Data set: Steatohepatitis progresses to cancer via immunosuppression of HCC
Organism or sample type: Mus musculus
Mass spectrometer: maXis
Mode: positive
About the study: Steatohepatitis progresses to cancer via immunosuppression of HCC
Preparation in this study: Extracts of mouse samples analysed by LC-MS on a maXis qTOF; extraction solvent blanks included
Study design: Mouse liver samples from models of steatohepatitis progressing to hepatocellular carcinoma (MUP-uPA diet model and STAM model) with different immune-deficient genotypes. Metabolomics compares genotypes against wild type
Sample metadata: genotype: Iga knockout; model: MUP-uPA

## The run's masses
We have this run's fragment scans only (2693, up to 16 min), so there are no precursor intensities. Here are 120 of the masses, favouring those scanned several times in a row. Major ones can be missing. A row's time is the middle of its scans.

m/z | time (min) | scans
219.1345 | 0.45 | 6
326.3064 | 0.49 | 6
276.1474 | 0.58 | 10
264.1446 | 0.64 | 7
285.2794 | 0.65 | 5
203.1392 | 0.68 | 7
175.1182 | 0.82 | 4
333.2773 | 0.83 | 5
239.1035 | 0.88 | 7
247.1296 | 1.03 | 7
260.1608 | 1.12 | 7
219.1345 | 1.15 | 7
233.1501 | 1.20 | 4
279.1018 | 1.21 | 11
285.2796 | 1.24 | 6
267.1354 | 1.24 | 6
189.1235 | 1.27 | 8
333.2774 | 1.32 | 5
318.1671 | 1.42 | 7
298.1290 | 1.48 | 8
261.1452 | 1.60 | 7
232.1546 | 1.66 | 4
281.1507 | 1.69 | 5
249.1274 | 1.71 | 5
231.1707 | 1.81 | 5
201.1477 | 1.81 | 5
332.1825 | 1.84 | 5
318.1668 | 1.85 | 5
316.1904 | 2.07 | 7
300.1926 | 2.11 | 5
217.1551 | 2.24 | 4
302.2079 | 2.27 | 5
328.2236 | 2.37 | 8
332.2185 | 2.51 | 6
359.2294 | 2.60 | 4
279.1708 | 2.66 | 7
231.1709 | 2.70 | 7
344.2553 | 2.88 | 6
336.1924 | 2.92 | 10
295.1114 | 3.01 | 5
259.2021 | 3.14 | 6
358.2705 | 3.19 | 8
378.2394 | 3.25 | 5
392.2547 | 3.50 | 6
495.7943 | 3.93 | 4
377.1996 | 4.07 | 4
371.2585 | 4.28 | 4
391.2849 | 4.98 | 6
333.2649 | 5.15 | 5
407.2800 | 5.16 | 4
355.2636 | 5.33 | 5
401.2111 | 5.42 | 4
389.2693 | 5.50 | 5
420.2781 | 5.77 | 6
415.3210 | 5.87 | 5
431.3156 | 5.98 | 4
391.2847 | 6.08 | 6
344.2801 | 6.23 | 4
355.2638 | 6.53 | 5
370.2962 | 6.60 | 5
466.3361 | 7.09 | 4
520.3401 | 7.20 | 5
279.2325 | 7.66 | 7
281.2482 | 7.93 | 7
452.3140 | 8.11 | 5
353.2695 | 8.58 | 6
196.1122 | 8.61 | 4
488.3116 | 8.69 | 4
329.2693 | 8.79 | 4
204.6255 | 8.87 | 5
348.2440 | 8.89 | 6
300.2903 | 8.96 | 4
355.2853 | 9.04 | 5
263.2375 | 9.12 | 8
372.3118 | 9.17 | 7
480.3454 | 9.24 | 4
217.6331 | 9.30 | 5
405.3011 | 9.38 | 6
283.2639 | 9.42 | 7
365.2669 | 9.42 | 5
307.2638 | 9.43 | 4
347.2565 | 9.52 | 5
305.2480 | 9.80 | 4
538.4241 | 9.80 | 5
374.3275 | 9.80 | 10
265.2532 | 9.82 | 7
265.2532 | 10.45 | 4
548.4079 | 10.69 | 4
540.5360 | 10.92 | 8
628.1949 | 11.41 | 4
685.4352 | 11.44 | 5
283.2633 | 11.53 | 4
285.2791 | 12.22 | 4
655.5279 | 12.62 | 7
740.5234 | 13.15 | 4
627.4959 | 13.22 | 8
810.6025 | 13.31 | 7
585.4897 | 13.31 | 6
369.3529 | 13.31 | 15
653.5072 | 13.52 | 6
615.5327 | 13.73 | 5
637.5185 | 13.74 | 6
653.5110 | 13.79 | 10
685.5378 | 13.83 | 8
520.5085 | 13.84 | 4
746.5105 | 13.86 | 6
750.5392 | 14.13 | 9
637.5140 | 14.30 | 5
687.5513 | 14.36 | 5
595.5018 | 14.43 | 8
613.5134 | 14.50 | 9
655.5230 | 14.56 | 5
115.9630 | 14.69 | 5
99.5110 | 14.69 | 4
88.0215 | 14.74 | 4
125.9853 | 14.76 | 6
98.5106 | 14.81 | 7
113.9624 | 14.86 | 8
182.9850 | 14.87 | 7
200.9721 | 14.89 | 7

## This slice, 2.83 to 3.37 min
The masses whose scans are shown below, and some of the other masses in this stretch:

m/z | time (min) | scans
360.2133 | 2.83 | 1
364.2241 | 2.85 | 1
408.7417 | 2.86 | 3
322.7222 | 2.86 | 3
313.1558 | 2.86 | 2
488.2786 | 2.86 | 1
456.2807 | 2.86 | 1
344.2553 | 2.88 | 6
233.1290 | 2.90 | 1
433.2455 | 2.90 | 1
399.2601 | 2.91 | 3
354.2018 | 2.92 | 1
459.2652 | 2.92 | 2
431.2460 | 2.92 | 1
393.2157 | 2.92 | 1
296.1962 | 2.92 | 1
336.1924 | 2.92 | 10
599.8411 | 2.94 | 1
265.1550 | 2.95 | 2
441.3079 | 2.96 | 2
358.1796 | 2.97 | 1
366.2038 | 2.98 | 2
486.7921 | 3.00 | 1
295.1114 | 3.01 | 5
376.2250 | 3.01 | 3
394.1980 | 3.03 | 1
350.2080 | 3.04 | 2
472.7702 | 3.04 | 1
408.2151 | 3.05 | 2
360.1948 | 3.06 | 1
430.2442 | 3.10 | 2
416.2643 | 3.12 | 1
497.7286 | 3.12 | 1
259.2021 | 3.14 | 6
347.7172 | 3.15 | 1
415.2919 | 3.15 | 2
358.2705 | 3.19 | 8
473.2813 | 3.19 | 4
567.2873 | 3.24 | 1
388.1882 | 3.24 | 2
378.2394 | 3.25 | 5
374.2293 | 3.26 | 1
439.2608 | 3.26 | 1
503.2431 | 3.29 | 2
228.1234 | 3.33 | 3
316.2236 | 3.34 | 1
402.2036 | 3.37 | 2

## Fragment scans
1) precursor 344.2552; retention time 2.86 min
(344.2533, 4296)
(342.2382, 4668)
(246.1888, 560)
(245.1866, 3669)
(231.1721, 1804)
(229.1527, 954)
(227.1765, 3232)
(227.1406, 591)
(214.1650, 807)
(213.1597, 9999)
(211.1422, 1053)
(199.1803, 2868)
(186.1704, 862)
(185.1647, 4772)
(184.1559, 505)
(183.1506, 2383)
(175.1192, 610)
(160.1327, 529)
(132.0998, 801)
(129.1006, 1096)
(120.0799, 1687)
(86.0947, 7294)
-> Likely formula C17H33N3O4 ([M+H]+, ion C17H34N3O4+). Estimated probability 0.97.
Peak formulas, by exact mass: 120.0799: C8H10N+ | 160.1327: C8H18NO2+ | 185.1647: C10H21N2O+ | 199.1803: C11H23N2O+ | 213.1597: C11H21N2O2+ | 231.1721: C14H21N3+• | 245.1866: C12H25N2O3+ | 344.2533: C17H34N3O4+ (precursor)

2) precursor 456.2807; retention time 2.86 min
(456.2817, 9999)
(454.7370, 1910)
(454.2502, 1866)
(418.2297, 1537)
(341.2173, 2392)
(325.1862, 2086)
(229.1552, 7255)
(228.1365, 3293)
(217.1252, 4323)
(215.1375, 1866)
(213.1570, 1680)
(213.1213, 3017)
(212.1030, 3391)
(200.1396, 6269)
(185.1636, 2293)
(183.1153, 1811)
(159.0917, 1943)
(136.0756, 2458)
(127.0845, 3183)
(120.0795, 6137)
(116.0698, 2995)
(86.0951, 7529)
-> Likely formula C21H37N5O6 ([M+H]+, ion C21H38N5O6+). This scan alone may not settle the call. Estimated probability 0.84.
Peak formulas, by exact mass: 116.0698: C5H10NO2+ | 136.0756: C8H10NO+ | 159.0917: C10H11N2+ | 185.1636: C10H21N2O+ | 200.1396: C9H18N3O2+ | 212.1030: C9H14N3O3+ | 213.1213: C8H15N5O2+• | 228.1365: C13H16N4+• | 229.1552: C11H21N2O3+ | 325.1862: C15H25N4O4+ | 341.2173: C16H29N4O4+ | 456.2817: C21H38N5O6+ (precursor)

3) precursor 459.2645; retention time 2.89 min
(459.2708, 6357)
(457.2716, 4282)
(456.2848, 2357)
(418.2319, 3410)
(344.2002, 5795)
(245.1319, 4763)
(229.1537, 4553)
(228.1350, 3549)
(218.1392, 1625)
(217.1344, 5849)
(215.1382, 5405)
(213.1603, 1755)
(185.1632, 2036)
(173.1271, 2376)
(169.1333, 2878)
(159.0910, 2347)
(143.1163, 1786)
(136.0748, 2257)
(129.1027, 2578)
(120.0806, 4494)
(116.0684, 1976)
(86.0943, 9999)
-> Small ions: 169.1333 C9H17N2O+, 159.0910 C10H11N2+, 129.1027 C6H13N2O+, 120.0806 C8H10N+. Possible markers: 159.0910 (tryptophan immonium), 120.0806 (phenylalanine immonium). No formula scored well. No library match.

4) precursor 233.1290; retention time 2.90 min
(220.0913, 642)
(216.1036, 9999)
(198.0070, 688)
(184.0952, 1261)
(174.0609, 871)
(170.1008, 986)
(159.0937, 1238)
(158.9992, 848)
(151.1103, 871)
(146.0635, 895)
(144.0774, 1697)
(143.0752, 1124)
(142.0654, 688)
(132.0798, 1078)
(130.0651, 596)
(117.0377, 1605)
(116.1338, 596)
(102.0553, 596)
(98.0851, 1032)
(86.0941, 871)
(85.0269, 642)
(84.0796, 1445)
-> Composition C13H17N2O2+; not identified further.

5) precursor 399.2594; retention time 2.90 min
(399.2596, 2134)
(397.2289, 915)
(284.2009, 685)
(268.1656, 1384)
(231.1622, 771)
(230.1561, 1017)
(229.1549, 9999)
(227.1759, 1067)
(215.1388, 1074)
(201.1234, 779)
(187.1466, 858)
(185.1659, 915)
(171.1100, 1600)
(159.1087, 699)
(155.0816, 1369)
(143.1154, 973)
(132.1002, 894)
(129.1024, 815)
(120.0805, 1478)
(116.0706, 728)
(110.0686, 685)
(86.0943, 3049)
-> Likely formula C19H34N4O5 ([M+H]+, ion C19H35N4O5+). Estimated probability 0.89.
Peak formulas, by exact mass: 116.0706: C5H10NO2+ | 120.0805: C8H10N+ | 129.1024: C6H13N2O+ | 155.0816: C7H11N2O2+ | 201.1234: C9H17N2O3+ | 215.1388: C10H19N2O3+ | 227.1759: C12H23N2O2+ | 229.1549: C11H21N2O3+ | 268.1656: C13H22N3O3+ | 399.2596: C19H35N4O5+ (precursor)

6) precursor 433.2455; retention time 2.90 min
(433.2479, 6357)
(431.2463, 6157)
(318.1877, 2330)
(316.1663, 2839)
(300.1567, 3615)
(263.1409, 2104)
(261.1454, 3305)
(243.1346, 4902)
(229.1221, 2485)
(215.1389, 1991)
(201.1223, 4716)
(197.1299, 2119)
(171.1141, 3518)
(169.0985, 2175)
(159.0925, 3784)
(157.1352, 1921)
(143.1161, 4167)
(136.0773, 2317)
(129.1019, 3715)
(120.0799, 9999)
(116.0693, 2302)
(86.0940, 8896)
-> Small ions: 129.1019 C6H13N2O+, 120.0799 C8H10N+. Possible markers: 120.0799 (phenylalanine immonium). No formula scored well. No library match.

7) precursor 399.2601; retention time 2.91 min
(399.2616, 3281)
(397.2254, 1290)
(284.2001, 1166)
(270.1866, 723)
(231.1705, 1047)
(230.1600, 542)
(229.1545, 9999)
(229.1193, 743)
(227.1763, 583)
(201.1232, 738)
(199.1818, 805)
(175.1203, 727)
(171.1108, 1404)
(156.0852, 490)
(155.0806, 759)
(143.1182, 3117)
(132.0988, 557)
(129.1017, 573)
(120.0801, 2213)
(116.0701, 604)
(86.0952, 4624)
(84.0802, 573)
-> Likely formula C19H34N4O5 ([M+H]+, ion C19H35N4O5+). Estimated probability 0.97.
Peak formulas, by exact mass: 84.0802: C5H10N+ | 116.0701: C5H10NO2+ | 120.0801: C8H10N+ | 129.1017: C6H13N2O+ | 143.1182: C7H15N2O+ | 155.0806: C7H11N2O2+ | 201.1232: C9H17N2O3+ | 229.1545: C11H21N2O3+ | 231.1705: C11H23N2O3+ | 284.2001: C17H24N4+• | 399.2616: C19H35N4O5+ (precursor)

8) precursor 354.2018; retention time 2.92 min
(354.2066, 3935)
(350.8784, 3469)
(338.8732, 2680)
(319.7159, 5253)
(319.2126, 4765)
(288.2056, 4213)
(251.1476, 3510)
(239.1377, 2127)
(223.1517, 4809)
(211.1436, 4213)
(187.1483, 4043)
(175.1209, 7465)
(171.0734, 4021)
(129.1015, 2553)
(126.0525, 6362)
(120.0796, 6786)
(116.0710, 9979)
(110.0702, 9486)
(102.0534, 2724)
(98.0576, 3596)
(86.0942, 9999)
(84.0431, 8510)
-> Best ion formula, uncertain: C17H28N3O5+. This scan alone may not settle the call.

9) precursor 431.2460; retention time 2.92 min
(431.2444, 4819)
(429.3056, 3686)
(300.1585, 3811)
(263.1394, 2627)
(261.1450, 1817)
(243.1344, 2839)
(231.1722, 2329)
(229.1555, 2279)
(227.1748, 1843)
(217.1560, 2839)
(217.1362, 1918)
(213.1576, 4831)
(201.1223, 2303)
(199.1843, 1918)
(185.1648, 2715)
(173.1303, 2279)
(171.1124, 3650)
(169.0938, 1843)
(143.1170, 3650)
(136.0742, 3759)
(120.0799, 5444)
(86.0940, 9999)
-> Small ions: 120.0799 C8H10N+. Possible markers: 120.0799 (phenylalanine immonium). No formula scored well. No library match.

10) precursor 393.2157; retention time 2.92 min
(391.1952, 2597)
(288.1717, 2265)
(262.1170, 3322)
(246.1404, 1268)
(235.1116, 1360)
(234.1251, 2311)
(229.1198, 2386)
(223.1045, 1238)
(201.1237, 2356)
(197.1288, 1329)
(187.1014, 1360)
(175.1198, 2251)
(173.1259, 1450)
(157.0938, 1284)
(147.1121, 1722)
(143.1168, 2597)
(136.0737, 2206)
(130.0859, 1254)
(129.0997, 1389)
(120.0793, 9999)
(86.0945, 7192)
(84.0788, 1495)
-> Best ion formula, uncertain: C19H29N4O5+. This scan alone may not settle the call.

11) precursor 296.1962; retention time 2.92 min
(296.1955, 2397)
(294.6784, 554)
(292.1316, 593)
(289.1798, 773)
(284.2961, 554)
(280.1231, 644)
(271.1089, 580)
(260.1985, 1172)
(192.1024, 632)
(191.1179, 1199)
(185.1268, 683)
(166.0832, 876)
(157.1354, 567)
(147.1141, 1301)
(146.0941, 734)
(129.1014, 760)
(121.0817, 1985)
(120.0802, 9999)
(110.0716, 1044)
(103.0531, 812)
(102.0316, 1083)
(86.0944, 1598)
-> Small ions: 120.0802 C8H10N+. Possible markers: 120.0802 (phenylalanine immonium). No formula scored well. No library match.

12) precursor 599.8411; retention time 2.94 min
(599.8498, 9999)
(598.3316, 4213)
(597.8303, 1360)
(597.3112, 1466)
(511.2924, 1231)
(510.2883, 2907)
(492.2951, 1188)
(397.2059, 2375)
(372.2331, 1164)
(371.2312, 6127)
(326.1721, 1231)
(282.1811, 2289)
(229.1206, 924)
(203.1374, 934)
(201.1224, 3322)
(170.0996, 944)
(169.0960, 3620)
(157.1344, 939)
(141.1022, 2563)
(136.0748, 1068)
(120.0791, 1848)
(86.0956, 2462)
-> Small ions: 141.1022 C7H13N2O+, 86.0956 C5H12N+. Possible markers: 86.0956 (leucine or isoleucine immonium). No formula scored well. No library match.

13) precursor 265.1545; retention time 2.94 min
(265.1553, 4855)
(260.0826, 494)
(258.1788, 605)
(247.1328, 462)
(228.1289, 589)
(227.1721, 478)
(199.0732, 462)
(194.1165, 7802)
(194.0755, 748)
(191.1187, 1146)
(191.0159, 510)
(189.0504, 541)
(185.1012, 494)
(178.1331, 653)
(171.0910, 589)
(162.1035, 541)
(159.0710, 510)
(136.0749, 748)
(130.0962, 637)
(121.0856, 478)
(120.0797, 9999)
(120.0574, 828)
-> Likely formula C14H20N2O3 ([M+H]+, ion C14H21N2O3+). Estimated probability 0.80.
Peak formulas, by exact mass: 120.0797: C8H10N+ | 136.0749: C8H10NO+ | 171.0910: C11H11N2+ | 194.1165: C11H16NO2+ | 265.1553: C14H21N2O3+ (precursor)

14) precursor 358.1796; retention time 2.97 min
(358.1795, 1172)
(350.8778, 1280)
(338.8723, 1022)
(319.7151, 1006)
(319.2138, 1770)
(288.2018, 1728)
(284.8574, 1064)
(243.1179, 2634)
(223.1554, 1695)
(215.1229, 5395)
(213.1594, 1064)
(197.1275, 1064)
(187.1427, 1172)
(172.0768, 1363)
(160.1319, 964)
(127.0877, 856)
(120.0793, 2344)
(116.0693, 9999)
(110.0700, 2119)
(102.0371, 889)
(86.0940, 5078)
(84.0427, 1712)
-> Composition C16H28N3O4S+; not identified further. This scan alone may not settle the call.

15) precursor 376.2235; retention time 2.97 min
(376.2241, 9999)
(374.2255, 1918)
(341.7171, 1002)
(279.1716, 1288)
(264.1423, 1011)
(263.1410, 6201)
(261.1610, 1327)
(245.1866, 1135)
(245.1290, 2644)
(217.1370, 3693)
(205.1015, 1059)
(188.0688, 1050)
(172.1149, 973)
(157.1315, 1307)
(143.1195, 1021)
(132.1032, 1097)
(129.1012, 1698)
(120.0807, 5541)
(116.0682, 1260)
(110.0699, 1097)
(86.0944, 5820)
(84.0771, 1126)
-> Composition C20H30N3O4+; not identified further. This scan alone may not settle the call.

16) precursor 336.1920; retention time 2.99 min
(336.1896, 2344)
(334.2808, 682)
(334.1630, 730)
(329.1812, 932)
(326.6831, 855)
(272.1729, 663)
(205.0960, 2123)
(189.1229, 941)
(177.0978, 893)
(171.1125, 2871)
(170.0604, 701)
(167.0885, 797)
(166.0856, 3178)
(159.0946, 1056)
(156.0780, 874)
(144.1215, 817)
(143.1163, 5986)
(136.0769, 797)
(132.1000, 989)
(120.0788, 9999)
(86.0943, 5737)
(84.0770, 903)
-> Likely formula C17H25N3O4 ([M+H]+, ion C17H26N3O4+). This scan alone may not settle the call. Estimated probability 0.89.
Structure candidates for C17H25N3O4 [M+H]+, most likely first: Phe-Gly-Leu, CC(C)CC(NC(=O)CNC(=O)C(N)Cc1ccccc1)C(=O)O: 28% | Gly-Phe-Leu, CC(C)CC(NC(=O)C(Cc1ccccc1)NC(=O)CN)C(=O)O: 13% | Leu-Gly-Phe, CC(C)CC(N)C(=O)NCC(=O)NC(Cc1ccccc1)C(=O)O: 4% | Gly-Phe-Ile, CCC(C)C(NC(=O)C(Cc1ccccc1)NC(=O)CN)C(=O)O: 4% | Phe-Gly-Ile, CCC(C)C(NC(=O)CNC(=O)C(N)Cc1ccccc1)C(=O)O: 3% | not listed: 48%
Peak formulas, by exact mass: 166.0856: C9H12NO2+ | 170.0604: C11H8NO+ | 171.1125: C8H15N2O2+ | 189.1229: C8H17N2O3+ | 205.0960: C11H13N2O2+ | 336.1896: C17H26N3O4+ (precursor)

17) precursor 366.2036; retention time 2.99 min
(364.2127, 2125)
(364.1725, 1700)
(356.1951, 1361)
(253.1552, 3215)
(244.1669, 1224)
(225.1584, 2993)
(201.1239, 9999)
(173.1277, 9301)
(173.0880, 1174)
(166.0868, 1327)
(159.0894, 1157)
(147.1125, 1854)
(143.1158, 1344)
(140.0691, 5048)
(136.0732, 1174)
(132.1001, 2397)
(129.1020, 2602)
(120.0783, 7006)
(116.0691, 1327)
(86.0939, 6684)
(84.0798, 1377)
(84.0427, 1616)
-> Best ion formula, uncertain: C18H28N3O5+. Estimated probability 0.58.
Structure candidates for C18H27N3O5 [M+H]+, most likely first: Ser-Leu-Phe, CC(C)CC(NC(=O)C(N)CO)C(=O)NC(Cc1ccccc1)C(=O)O: 14% | Leu-Ser-Phe, CC(C)CC(N)C(=O)NC(CO)C(=O)NC(Cc1ccccc1)C(=O)O: 10% | Ser-Ile-Phe, CCC(C)C(NC(=O)C(N)CO)C(=O)NC(Cc1ccccc1)C(=O)O: 7% | not listed: 69%
Peak formulas, by exact mass: 84.0798: C5H10N+ | 129.1020: C6H13N2O+ | 147.1125: C6H15N2O2+ | 166.0868: C9H12NO2+ | 173.1277: C8H17N2O2+ | 201.1239: C9H17N2O3+ | 225.1584: C12H21N2O2+ | 253.1552: C13H21N2O3+

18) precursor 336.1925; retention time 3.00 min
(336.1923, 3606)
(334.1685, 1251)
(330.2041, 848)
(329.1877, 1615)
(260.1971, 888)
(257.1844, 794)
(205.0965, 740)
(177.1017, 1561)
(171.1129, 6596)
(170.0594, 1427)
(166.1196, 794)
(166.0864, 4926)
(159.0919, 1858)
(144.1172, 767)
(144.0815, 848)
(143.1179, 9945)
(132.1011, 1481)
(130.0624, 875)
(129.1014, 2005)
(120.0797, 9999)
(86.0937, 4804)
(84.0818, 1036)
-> Likely formula C17H25N3O4 ([M+H]+, ion C17H26N3O4+). Estimated probability 0.93.
Structure candidates for C17H25N3O4 [M+H]+, most likely first: Gly-Leu-Phe, CC(C)CC(NC(=O)CN)C(=O)NC(Cc1ccccc1)C(=O)O: 19% | Leu-Gly-Phe, CC(C)CC(N)C(=O)NCC(=O)NC(Cc1ccccc1)C(=O)O: 5% | Val-Ala-Phe, CC(NC(=O)C(N)C(C)C)C(=O)NC(Cc1ccccc1)C(=O)O: 4% | not listed: 72%
Peak formulas, by exact mass: 120.0797: C8H10N+ | 129.1014: C6H13N2O+ | 132.1011: C6H14NO2+ | 143.1179: C7H15N2O+ | 144.0815: C10H10N+ | 159.0919: C10H11N2+ | 166.0864: C9H12NO2+ | 170.0594: C11H8NO+ | 171.1129: C8H15N2O2+ | 177.1017: C10H13N2O+ | 205.0965: C11H13N2O2+ | 336.1923: C17H26N3O4+ (precursor)

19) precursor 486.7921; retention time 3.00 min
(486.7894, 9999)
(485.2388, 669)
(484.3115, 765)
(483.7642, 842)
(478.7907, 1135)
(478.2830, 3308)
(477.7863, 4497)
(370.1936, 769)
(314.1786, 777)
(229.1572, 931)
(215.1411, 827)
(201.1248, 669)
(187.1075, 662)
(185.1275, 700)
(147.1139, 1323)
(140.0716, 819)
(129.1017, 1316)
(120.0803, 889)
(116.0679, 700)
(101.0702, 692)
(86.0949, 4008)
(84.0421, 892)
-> Small ions: 120.0803 C8H10N+, 101.0702 C4H9N2O+. Possible markers: 120.0803 (phenylalanine immonium). No formula scored well. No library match.

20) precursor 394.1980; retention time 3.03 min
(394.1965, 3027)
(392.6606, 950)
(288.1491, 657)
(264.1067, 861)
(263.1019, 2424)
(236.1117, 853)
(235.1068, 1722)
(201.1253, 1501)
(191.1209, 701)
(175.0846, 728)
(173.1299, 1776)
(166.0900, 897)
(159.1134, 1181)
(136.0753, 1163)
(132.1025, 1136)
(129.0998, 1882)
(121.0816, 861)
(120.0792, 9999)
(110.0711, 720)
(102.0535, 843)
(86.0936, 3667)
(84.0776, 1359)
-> Likely formula C19H27N3O6 ([M+H]+, ion C19H28N3O6+).

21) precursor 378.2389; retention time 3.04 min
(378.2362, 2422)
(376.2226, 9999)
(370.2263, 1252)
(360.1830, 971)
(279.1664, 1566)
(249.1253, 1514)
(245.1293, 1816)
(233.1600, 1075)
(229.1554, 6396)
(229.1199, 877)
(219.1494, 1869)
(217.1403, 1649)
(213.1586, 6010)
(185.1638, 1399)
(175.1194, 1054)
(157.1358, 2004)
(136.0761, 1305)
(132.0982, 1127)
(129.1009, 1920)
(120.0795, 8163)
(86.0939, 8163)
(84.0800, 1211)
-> Best ion formula, uncertain: C20H32N3O4+. This scan alone may not settle the call.

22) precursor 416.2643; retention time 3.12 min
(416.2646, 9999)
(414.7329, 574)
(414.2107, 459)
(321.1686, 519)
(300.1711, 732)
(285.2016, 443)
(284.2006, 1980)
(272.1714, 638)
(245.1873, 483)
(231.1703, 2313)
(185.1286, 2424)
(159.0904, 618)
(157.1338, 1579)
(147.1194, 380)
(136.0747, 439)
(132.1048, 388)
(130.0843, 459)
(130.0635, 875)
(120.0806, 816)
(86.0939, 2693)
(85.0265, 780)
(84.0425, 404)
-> Small ions: 157.1338 C8H17N2O+, 120.0806 C8H10N+. Possible markers: 120.0806 (phenylalanine immonium). No formula scored well. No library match.

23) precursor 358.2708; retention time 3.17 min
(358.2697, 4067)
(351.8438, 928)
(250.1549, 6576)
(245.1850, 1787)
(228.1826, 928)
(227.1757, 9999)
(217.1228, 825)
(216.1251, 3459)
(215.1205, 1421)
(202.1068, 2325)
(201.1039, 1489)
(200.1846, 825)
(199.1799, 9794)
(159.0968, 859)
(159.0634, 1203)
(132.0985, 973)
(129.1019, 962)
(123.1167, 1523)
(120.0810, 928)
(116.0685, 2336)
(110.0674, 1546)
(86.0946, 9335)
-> Likely formula C18H35N3O4 ([M+H]+, ion C18H36N3O4+). Estimated probability 0.93.
Structure candidates for C18H35N3O4 [M+H]+, most likely first: Leu-leu-leu, CC(C)CC(N)C(=O)NC(CC(C)C)C(=O)NC(CC(C)C)C(=O)O: 14% | Ile-Ile-Ile, CCC(C)C(N)C(=O)NC(C(=O)NC(C(=O)O)C(C)CC)C(C)CC: 4% | Ile-Leu-Leu, CCC(C)C(N)C(=O)NC(CC(C)C)C(=O)NC(CC(C)C)C(=O)O: 3% | Leu-Ile-Leu, CCC(C)C(NC(=O)C(N)CC(C)C)C(=O)NC(CC(C)C)C(=O)O: 3% | not listed: 76%
Peak formulas, by exact mass: 120.0810: C8H10N+ | 123.1167: C9H15+ | 129.1019: C6H13N2O+ | 199.1799: C11H23N2O+ | 202.1068: C9H16NO4+ | 227.1757: C12H23N2O2+ | 245.1850: C12H25N2O3+ | 250.1549: C15H22O3+• | 358.2697: C18H36N3O4+ (precursor)

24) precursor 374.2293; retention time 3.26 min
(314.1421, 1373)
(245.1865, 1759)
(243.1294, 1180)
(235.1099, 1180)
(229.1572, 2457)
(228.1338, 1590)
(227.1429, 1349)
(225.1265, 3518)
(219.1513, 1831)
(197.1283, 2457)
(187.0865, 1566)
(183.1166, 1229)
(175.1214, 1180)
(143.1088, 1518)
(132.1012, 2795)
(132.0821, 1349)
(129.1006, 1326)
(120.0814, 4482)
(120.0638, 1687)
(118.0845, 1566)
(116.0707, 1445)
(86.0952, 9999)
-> Best ion formula, uncertain: C17H32N3O6+.

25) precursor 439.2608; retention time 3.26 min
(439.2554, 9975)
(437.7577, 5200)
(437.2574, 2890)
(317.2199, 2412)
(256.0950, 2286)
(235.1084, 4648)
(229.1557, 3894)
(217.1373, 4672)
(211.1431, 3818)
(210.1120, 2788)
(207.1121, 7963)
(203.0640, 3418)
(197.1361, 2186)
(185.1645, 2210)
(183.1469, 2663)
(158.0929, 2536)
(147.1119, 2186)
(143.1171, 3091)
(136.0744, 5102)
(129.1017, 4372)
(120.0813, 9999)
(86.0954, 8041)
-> Small ions: 147.1119 C6H15N2O2+, 120.0813 C8H10N+. Possible markers: 120.0813 (phenylalanine immonium). No formula scored well. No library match.

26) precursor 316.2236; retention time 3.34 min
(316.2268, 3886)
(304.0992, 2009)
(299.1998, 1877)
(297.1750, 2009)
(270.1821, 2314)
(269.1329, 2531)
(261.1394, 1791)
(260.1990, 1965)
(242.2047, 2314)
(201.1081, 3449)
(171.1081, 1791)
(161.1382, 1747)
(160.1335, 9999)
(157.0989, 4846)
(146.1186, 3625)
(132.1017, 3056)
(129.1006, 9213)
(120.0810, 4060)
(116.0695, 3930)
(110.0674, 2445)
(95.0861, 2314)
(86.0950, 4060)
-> Best ion formula, uncertain: C15H30N3O4+.

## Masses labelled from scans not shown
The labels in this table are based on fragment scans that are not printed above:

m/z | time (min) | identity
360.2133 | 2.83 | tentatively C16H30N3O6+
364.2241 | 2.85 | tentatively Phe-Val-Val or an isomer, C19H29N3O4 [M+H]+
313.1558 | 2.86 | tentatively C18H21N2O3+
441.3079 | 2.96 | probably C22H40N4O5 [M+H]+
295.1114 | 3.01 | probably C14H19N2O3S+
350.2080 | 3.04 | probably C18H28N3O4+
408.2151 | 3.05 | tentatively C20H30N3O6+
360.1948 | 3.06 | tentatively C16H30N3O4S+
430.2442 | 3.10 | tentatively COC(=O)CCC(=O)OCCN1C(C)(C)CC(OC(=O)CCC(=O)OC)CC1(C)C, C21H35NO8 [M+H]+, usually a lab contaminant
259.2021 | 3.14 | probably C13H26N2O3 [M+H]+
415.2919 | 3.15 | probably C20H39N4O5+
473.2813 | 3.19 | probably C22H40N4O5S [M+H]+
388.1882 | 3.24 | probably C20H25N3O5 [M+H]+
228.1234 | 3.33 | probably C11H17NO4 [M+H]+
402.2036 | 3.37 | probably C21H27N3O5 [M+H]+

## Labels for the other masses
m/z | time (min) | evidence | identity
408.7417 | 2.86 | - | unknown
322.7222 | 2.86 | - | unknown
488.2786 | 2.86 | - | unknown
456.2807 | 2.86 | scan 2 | probably C21H37N5O6 [M+H]+
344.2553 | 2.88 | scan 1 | probably C17H33N3O4 [M+H]+
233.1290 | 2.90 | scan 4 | probably C13H17N2O2+
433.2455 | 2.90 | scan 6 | unknown
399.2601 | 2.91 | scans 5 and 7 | probably C19H34N4O5 [M+H]+
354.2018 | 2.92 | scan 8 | tentatively C17H28N3O5+
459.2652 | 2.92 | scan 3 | unknown
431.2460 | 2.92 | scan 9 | unknown
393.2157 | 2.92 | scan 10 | tentatively C19H29N4O5+
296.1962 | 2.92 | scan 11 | unknown
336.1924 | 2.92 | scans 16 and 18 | probably C17H25N3O4 [M+H]+
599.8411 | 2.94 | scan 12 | unknown
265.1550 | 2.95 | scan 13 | probably C14H20N2O3 [M+H]+
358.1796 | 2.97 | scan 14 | probably C16H28N3O4S+
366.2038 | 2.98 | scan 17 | tentatively C18H28N3O5+
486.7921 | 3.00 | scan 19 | unknown
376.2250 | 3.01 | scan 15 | probably C20H30N3O4+
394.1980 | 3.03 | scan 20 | probably C19H27N3O6 [M+H]+
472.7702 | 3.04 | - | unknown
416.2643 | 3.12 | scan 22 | unknown
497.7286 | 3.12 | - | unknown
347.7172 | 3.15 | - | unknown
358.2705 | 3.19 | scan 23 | probably C18H35N3O4 [M+H]+
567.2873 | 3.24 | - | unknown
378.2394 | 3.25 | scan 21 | tentatively C20H32N3O4+
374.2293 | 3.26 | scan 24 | tentatively C17H32N3O6+
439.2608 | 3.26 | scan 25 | unknown
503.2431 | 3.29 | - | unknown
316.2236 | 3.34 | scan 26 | tentatively C15H30N3O4+